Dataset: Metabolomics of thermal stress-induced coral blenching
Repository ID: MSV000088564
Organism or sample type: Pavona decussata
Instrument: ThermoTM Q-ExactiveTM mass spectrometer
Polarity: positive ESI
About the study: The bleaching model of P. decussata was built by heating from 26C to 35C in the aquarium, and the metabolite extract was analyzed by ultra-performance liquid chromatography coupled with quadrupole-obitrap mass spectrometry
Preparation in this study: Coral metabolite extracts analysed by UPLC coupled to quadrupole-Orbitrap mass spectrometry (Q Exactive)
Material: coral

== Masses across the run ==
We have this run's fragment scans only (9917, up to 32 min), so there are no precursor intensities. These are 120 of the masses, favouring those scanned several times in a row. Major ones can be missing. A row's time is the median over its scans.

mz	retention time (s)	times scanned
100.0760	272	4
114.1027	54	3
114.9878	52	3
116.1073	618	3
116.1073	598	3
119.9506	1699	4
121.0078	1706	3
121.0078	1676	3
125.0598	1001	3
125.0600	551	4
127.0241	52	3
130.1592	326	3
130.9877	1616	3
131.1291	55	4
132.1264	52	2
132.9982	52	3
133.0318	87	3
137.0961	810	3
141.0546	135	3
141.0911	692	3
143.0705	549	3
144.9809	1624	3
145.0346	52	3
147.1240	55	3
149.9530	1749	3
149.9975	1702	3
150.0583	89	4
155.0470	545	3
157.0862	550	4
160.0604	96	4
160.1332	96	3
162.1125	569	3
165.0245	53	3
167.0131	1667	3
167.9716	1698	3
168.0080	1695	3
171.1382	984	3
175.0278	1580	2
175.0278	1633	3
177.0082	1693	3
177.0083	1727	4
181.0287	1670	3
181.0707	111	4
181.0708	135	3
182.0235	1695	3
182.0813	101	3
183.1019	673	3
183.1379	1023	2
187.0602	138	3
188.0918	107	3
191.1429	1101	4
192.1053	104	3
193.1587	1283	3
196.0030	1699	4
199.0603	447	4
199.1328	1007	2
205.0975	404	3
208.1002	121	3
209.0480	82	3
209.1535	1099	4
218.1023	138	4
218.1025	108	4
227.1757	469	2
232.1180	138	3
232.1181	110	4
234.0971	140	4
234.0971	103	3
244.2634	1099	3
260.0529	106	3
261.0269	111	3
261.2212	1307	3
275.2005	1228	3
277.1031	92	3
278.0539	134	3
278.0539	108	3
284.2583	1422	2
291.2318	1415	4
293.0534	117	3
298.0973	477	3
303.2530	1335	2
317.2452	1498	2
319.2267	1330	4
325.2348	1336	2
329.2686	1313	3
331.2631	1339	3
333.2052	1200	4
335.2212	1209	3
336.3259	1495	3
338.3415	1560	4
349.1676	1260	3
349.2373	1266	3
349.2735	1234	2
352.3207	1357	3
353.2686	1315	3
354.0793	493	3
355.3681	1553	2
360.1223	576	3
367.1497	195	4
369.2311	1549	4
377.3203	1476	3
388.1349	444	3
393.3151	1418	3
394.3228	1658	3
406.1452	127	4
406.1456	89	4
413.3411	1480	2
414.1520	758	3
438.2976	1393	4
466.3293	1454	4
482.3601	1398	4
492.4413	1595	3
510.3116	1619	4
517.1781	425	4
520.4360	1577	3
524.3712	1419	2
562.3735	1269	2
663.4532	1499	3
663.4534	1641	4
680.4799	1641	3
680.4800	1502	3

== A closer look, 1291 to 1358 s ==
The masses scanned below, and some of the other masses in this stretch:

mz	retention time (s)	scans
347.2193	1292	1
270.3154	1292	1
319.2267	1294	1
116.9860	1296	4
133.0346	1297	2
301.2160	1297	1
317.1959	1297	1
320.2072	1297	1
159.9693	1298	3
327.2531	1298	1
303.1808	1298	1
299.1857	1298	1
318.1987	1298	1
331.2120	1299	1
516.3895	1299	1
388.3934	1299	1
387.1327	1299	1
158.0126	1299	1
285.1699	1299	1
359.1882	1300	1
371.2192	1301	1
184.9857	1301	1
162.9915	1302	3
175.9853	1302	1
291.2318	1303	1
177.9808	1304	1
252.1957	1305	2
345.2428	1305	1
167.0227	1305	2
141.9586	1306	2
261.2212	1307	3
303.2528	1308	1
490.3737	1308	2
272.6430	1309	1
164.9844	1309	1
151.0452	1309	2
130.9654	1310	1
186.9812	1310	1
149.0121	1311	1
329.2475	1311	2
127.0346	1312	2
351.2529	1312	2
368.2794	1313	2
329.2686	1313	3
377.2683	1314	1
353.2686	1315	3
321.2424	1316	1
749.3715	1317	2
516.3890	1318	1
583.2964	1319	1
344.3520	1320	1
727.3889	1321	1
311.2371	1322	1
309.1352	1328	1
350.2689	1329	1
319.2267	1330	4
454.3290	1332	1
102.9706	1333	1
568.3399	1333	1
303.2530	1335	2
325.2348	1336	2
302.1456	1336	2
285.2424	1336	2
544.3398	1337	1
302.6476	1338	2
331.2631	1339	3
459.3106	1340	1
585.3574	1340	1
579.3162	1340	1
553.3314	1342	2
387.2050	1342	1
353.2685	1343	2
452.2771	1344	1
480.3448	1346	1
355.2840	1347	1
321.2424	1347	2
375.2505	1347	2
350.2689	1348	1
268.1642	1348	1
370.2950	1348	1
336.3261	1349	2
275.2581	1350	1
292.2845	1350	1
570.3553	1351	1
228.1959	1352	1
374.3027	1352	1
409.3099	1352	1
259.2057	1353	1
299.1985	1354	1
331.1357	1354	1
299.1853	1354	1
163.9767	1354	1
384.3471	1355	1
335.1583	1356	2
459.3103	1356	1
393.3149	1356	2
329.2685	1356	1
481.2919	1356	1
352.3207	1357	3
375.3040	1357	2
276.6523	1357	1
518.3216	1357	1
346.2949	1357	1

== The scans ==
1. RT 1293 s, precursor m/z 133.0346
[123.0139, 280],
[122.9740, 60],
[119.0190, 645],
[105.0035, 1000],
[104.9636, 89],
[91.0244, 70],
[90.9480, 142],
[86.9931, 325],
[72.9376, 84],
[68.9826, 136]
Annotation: Probably not a sample metabolite as such: magnesium adduct ion, MgC3H9O4+. Estimated probability 0.97.

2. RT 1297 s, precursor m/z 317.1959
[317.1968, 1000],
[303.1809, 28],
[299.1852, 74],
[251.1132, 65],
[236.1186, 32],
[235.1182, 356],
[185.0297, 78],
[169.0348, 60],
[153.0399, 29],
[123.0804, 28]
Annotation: Neutral losses: H2O to 299.1852. Ranked ion formulas (unconfirmed): C16H29O6+ 0.92. Top candidate: [M+H]+ of C16H28O6. Under C16H29O6+: fragment formulas: 303.1809 C15H27O6+, 299.1852 C16H27O5+, 235.1182 C10H19O6+, 153.0399 C4H9O6+, 123.0804 C8H11O+. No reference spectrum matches.

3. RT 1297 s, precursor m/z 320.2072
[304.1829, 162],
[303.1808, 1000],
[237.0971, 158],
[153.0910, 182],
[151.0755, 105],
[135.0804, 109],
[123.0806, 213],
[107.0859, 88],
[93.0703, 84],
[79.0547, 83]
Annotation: Neutral losses: NH3 to 303.1808. Ranked ion formulas (unconfirmed): C15H30NO6+ 0.89. Under C15H30NO6+: assigned ions: 303.1808 C15H27O6+, 153.0910 C9H13O2+, 151.0755 C9H11O2+, 135.0804 C9H11O+, 123.0806 C8H11O+, 107.0859 C8H11+, 93.0703 C7H9+, 79.0547 C6H7+. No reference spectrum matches.

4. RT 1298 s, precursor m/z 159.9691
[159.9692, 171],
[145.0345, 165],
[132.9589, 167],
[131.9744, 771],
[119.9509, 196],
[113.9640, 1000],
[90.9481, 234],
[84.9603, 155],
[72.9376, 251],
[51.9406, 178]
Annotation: Reads as inorganic or metal-containing ion. Estimated probability 0.80.

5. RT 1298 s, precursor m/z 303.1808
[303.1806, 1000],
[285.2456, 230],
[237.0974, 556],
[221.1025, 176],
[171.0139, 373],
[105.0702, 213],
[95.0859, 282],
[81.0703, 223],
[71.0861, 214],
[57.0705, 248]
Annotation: Low-mass fragments fit 95.0859 C7H11+, 81.0703 C6H9+, 71.0861 C5H11+, 57.0705 C4H9+. Formula: undetermined. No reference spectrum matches.

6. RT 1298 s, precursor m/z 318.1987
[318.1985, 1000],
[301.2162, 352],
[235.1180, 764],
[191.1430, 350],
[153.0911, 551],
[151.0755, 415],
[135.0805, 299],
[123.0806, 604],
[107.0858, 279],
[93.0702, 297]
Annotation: Low-mass fragments fit 107.0858 C8H11+, 93.0702 C7H9+. Formula: undetermined. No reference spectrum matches.

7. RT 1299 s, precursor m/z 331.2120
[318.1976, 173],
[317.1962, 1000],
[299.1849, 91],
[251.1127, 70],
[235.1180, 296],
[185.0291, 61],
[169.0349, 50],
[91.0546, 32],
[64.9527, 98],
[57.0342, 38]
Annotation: Ranked ion formulas (unconfirmed): C17H31O6+ 0.34. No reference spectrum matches.

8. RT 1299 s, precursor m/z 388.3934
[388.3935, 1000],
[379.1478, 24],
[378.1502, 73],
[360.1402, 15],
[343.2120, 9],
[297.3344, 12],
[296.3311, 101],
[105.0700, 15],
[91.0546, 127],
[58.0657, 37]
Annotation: Likely N-Benzyldimethylstearyl ammonium, CCCCCCCCCCCCCCCCCC[N+](C)(C)Cc1ccccc1 or a close isomer (C27H50N, [M]+). Estimated probability 0.85. Class: Benzene and substituted derivatives.
Peaks: 388.3935 = C27H50N+ precursor; 296.3311 = C20H42N+ loss of C7H8; 105.0700 = C8H9+; 91.0546 = C7H7+; 58.0657 = C3H8N+

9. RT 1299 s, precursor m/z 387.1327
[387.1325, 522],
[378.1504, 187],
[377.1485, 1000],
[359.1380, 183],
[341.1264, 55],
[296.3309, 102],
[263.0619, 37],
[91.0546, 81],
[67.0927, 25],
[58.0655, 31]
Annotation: Neutral losses: CO to 359.1380. Low-mass fragments fit 91.0546 C7H7+. Formula: undetermined. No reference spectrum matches.

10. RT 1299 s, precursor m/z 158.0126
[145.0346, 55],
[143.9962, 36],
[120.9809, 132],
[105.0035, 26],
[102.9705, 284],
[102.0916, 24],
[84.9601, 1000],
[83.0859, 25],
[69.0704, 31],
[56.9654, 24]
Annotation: Probably not a sample metabolite as such: calcium adduct ion, CaC4H8NO3+. Estimated probability 0.67.

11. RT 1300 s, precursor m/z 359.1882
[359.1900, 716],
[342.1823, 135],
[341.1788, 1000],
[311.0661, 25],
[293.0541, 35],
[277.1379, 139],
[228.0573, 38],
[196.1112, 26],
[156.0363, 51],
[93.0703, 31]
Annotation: Neutral losses: H2O to 341.1788. Ranked ion formulas (unconfirmed): C19H24FN4O2+ 0.31. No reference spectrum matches.

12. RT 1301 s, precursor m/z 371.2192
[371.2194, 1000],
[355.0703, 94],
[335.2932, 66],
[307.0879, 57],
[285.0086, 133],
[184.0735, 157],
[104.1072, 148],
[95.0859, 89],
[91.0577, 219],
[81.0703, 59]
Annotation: Low-mass fragments fit 104.1072 C5H14NO+, 95.0859 C7H11+, 81.0703 C6H9+. Possible markers: 104.1072 (choline). Formula: undetermined. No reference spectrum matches.

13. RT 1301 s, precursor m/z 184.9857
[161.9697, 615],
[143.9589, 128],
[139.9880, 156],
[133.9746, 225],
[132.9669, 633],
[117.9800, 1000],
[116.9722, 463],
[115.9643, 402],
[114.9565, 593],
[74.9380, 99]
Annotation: Reads as inorganic or metal-containing ion. Estimated probability 0.80.

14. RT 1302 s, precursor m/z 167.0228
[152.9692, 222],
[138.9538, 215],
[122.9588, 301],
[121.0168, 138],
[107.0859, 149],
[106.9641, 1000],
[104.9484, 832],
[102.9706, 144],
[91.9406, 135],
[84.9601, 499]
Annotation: Reads as inorganic or metal-containing ion. Estimated probability 0.80.

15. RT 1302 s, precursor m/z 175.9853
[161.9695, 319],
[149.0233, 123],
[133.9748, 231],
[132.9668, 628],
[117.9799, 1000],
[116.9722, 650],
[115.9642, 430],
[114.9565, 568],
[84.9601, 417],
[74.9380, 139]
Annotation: Reads as inorganic or metal-containing ion. Estimated probability 0.80.

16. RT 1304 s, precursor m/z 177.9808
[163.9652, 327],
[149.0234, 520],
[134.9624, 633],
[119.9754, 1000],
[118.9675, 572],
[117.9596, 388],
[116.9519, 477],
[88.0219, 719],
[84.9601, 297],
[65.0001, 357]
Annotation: Reads as inorganic or metal-containing ion. Estimated probability 0.80.

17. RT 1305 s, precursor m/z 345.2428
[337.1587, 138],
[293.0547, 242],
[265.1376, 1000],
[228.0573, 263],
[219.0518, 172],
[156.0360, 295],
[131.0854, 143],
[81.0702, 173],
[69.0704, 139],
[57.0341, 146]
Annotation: Low-mass fragments fit 131.0854 C10H11+, 81.0702 C6H9+, 69.0704 C5H9+, 57.0341 C3H5O+. Formula: undetermined. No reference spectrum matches.

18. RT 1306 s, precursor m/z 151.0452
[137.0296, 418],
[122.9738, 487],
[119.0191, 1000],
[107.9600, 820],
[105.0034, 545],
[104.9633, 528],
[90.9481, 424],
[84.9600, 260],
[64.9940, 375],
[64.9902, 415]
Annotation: Neutral losses: CH4O to 119.0191, C2H6O to 105.0034. Formula: undetermined. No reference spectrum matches.

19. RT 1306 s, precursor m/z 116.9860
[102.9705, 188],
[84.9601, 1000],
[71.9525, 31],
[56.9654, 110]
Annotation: Reads as inorganic or metal-containing ion. Estimated probability 0.80.

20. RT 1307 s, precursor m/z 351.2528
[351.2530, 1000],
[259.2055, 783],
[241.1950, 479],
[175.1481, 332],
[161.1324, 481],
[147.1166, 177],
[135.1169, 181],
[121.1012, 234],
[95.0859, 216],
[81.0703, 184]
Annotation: Likely the lipid MG 18:4 (C21H34O4, [M+H]+). Estimated probability 0.72.
Peaks: 351.2530 = C21H35O4+ precursor; 259.2055 = C18H27O+ loss of C3H8O3; 241.1950 = C18H25+; 175.1481 = C13H19+; 161.1324 = C12H17+; 147.1166 = C11H15+; 135.1169 = C10H15+; 121.1012 = C9H13+; 95.0859 = C7H11+; 81.0703 = C6H9+

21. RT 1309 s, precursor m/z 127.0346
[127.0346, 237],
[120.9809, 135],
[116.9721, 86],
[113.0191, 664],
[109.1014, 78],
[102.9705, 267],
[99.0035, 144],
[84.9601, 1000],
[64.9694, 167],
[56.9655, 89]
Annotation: Neutral losses: C2H4 to 99.0035. Formula: undetermined. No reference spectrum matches.

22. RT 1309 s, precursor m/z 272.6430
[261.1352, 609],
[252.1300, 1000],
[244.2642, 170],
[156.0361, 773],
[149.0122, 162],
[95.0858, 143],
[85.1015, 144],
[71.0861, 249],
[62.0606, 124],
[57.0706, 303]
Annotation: Low-mass fragments fit 71.0861 C5H11+, 62.0606 C2H8NO+. Formula: undetermined. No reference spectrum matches.

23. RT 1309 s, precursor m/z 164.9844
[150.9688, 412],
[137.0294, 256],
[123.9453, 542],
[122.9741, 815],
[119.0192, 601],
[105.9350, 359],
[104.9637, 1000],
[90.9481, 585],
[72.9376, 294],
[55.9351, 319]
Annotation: Reads as inorganic or metal-containing ion. Estimated probability 0.80.

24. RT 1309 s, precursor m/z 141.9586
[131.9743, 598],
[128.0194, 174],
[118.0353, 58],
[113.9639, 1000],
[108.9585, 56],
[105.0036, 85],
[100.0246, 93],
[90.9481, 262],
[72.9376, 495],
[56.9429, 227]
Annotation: Probably not a sample metabolite as such: iron adduct ion, FeC3H4NO2+. Estimated probability 0.93.

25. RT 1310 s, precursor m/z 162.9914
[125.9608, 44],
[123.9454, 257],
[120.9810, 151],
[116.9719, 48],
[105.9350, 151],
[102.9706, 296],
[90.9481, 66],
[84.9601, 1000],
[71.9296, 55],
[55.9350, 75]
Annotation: Reads as inorganic or metal-containing ion. Estimated probability 0.80.

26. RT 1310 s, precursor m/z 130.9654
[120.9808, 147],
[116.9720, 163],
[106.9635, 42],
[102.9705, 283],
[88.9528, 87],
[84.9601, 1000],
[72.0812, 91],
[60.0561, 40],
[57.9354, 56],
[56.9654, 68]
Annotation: Reads as inorganic or metal-containing ion. Estimated probability 0.80.

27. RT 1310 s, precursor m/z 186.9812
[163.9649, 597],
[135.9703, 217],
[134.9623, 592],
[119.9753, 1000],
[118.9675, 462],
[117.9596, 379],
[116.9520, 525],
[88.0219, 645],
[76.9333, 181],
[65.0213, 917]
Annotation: Reads as inorganic or metal-containing ion. Estimated probability 0.65.

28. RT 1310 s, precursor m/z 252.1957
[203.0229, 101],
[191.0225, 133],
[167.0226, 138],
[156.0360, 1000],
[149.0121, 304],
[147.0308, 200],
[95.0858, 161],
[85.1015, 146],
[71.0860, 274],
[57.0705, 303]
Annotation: Tentative composition C15H26NO2+. A better scan would help confirm this. Some main peaks are unassigned, so the spectrum may be mixed.

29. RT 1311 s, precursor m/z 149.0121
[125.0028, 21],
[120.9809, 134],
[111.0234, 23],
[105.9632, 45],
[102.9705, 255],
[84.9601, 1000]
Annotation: Probably not a sample metabolite as such: calcium adduct ion, CaC3H9O4+. Estimated probability 0.72.

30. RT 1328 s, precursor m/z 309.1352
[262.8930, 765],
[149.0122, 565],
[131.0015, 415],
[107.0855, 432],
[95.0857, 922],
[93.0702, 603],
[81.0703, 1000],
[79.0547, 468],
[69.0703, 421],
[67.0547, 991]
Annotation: Low-mass fragments fit 107.0855 C8H11+, 95.0857 C7H11+, 93.0702 C7H9+, 81.0703 C6H9+, 79.0547 C6H7+, 69.0703 C5H9+, 67.0547 C5H7+. Formula: undetermined. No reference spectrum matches.

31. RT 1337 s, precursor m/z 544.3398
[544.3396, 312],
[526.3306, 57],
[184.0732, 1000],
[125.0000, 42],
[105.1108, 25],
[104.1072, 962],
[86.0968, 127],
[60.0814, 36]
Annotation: lysophosphatidylcholine; LPC 20:4; C28H50NO7P; [M+H]+.
Peaks: 544.3396 = C28H51NO7P+ precursor; 526.3306 = C28H49NO6P+ loss of H2O; 184.0732 = C5H15NO4P+; 125.0000 = C2H6O4P+; 104.1072 = C5H14NO+; 86.0968 = C5H12N+

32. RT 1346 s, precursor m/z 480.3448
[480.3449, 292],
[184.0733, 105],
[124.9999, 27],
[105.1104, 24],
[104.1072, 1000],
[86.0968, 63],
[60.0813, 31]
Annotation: The ion is C24H51NO6P+. Estimated probability 1.00. Class: Glycerophospholipids.
Peaks: 480.3449 = C24H51NO6P+ precursor; 184.0733 = C5H15NO4P+; 104.1072 = C5H14NO+; 86.0968 = C5H12N+

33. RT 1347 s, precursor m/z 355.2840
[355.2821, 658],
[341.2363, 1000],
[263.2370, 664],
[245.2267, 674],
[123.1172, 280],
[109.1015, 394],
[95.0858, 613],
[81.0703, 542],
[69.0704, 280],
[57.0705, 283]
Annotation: Low-mass fragments fit 123.1172 C9H15+, 109.1015 C8H13+, 95.0858 C7H11+, 81.0703 C6H9+, 69.0704 C5H9+, 57.0705 C4H9+. Formula: undetermined. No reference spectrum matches.

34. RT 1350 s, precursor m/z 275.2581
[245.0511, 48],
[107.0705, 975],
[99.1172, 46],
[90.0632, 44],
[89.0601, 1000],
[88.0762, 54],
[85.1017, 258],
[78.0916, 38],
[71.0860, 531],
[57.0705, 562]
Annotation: The ion is C16H35O3+. Estimated probability 1.00. Class: Organooxygen compounds.
Peaks: 107.0705 = C4H11O3+; 99.1172 = C7H15+; 85.1017 = C6H13+; 71.0860 = C5H11+; 57.0705 = C4H9+

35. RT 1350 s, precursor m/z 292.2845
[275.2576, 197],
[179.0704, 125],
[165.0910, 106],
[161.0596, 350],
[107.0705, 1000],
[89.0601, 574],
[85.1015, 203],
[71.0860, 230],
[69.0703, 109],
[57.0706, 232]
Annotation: Likely formula C16H34O3 ([M+NH4]+, ion C16H38NO3+). Estimated probability 0.95.
Peaks: 107.0705 = C4H11O3+; 85.1015 = C6H13+; 71.0860 = C5H11+; 69.0703 = C5H9+; 57.0706 = C4H9+
Ranked candidates for C16H34O3 [M+NH4]+: 2-(2-dodecoxyethoxy)ethanol, CCCCCCCCCCCCOCCOCCO: 0.40; 2-[2-(9-methylundecoxy)ethoxy]ethanol, CCC(C)CCCCCCCCOCCOCCO: 0.04; none of these: 0.56

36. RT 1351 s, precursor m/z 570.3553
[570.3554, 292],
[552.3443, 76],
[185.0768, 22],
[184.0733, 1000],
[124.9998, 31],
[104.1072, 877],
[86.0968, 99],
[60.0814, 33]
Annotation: Fragments are those of a lysophosphatidylcholine. Mass fits LPC 22:5, C30H52NO7P, as [M+H]+. Double-bond position and branching are not determined.
Peaks: 570.3554 = C30H53NO7P+ precursor; 552.3443 = C30H51NO6P+ loss of H2O; 184.0733 = C5H15NO4P+; 104.1072 = C5H14NO+; 86.0968 = C5H12N+

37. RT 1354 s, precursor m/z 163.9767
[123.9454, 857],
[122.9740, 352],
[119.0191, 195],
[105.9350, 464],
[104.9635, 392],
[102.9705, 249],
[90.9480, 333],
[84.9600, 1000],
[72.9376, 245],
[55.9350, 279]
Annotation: Reads as inorganic or metal-containing ion. Estimated probability 0.80.

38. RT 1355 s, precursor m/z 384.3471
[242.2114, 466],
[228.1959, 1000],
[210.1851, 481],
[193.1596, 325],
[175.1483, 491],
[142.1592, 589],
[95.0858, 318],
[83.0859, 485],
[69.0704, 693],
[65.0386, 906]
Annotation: Likely formula C23H45NO3 ([M+H]+, ion C23H46NO3+). Estimated probability 0.75.
Peaks: 242.2114 = C14H28NO2+; 228.1959 = C13H26NO2+; 210.1851 = C13H24NO+; 193.1596 = C13H21O+; 175.1483 = C13H19+; 142.1592 = C9H20N+; 95.0858 = C7H11+; 83.0859 = C6H11+; 69.0704 = C5H9+; 65.0386 = C5H5+

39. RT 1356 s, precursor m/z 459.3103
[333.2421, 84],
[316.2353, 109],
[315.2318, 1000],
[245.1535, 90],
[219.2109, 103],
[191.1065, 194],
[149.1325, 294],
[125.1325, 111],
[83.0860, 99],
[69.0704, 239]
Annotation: The ion is C28H43O5+. Estimated probability 0.98. Class: Prenol lipids.
Peaks: 333.2421 = C21H33O3+; 315.2318 = C21H31O2+; 245.1535 = C16H21O2+; 219.2109 = C16H27+; 191.1065 = C12H15O2+; 149.1325 = C11H17+; 125.1325 = C9H17+; 83.0860 = C6H11+; 69.0704 = C5H9+

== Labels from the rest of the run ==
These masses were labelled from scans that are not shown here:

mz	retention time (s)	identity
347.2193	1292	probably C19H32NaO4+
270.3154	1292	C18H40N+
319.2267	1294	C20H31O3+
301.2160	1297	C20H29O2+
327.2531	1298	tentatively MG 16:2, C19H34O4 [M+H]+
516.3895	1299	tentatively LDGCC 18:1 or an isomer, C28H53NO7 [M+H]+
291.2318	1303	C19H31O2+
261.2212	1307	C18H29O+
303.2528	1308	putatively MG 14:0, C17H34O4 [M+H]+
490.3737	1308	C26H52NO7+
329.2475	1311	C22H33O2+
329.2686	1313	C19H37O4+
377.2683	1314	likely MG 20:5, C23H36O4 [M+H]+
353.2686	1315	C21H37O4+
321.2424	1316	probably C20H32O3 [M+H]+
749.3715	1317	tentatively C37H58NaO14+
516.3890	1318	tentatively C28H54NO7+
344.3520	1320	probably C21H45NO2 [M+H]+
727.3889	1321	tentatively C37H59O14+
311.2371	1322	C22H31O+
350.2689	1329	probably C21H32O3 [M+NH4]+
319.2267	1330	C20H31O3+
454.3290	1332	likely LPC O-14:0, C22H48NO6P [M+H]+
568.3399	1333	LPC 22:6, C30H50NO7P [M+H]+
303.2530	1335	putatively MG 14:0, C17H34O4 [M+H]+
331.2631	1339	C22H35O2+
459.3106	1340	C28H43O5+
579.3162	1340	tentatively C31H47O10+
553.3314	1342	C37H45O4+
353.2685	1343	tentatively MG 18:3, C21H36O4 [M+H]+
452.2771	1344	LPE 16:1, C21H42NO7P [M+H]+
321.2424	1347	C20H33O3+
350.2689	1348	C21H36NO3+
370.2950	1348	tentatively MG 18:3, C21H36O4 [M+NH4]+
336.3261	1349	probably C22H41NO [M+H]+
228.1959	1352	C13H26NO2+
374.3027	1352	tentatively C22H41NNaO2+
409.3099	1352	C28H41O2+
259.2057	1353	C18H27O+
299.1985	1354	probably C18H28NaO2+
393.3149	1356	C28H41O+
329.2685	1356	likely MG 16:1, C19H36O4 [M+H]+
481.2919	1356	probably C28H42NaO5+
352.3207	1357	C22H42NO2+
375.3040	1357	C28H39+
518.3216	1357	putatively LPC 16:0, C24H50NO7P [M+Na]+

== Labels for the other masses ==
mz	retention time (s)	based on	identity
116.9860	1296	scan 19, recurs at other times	probably an inorganic or metal-containing ion (perhaps background, or a peak's tail)
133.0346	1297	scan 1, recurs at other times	probably a magnesium adduct ion (perhaps background, or a peak's tail)
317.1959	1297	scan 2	no label
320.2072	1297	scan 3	no label
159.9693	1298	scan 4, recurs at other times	probably an inorganic or metal-containing ion (perhaps background, or a peak's tail)
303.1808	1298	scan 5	no label
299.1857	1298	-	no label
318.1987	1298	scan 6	no label
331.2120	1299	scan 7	no label
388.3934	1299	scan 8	likely N-Benzyldimethylstearyl ammonium or an isomer, C27H50N [M]+, usually a lab contaminant
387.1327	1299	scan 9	no label
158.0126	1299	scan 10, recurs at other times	probably a calcium adduct ion (perhaps background, or a peak's tail)
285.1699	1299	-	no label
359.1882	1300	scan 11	no label
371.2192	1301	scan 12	no label
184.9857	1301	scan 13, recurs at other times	probably an inorganic or metal-containing ion (perhaps background, or a peak's tail)
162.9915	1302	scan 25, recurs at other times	probably an inorganic or metal-containing ion (perhaps background, or a peak's tail)
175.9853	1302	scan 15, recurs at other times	probably an inorganic or metal-containing ion (perhaps background, or a peak's tail)
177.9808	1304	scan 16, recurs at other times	probably an inorganic or metal-containing ion (perhaps background, or a peak's tail)
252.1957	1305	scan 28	tentatively C15H26NO2+ (the spectrum may be mixed)
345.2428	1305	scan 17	no label
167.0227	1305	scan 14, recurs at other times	probably an inorganic or metal-containing ion (perhaps background, or a peak's tail)
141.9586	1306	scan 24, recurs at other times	probably an iron adduct ion (perhaps background, or a peak's tail)
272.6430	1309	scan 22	no label
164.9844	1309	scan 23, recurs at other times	probably an inorganic or metal-containing ion (perhaps background, or a peak's tail)
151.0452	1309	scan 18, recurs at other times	no label (perhaps background, or a peak's tail)
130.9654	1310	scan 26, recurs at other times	probably an inorganic or metal-containing ion (perhaps background, or a peak's tail)
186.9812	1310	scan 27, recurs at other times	probably an inorganic or metal-containing ion (perhaps background, or a peak's tail)
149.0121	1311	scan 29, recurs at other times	probably a calcium adduct ion (perhaps background, or a peak's tail)
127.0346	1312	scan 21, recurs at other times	no label (perhaps background, or a peak's tail)
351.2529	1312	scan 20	likely MG 18:4, C21H34O4 [M+H]+
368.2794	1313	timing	probably [M+NH4]+ of the molecule that gives 351.2529 (likely MG 18:4)
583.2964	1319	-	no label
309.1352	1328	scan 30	no label
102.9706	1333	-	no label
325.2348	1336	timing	probably [M+Na]+ of the molecule that gives 303.2530 (putatively MG 14:0)
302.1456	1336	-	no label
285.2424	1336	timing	probably [M+H-H2O]+ of the molecule that gives 303.2530 (putatively MG 14:0)
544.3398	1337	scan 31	LPC 20:4, C28H50NO7P [M+H]+
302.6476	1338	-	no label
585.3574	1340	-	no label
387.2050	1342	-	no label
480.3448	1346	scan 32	C24H51NO6P+
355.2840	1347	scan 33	no label
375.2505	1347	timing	probably [M+Na]+ of the molecule that gives 353.2685 (tentatively MG 18:3)
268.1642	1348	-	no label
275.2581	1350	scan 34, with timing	probably [M+H]+ of the molecule that gives 292.2845 (C16H34O3)
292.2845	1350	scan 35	probably C16H34O3 [M+NH4]+
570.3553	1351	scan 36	LPC 22:5, C30H52NO7P [M+H]+
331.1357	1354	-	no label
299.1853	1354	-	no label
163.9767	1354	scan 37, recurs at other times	probably an inorganic or metal-containing ion (perhaps background, or a peak's tail)
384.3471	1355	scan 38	probably C23H45NO3 [M+H]+
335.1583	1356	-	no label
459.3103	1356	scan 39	C28H43O5+
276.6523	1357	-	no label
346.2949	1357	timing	probably [M+NH4]+ of the molecule that gives 329.2685 (likely MG 16:1)

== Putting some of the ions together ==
- At 1312 s, 2 masses probably come from one molecule, likely MG 18:4 (C21H34O4): 351.2529 [M+H]+ and 368.2794 [M+NH4]+.
- At 1335 s, 3 masses probably come from one molecule, putatively MG 14:0 (C17H34O4): 303.2530 [M+H]+, 325.2348 [M+Na]+ and 285.2424 [M+H-H2O]+.
- At 1343 s, 2 masses probably come from one molecule, tentatively MG 18:3 (C21H36O4): 353.2685 [M+H]+ and 375.2505 [M+Na]+.
- At 1350 s, 2 masses probably come from one molecule, C16H34O3: 292.2845 [M+NH4]+ and 275.2581 [M+H]+.
- At 1356 s, 2 masses probably come from one molecule, likely MG 16:1 (C19H36O4): 329.2685 [M+H]+ and 346.2949 [M+NH4]+.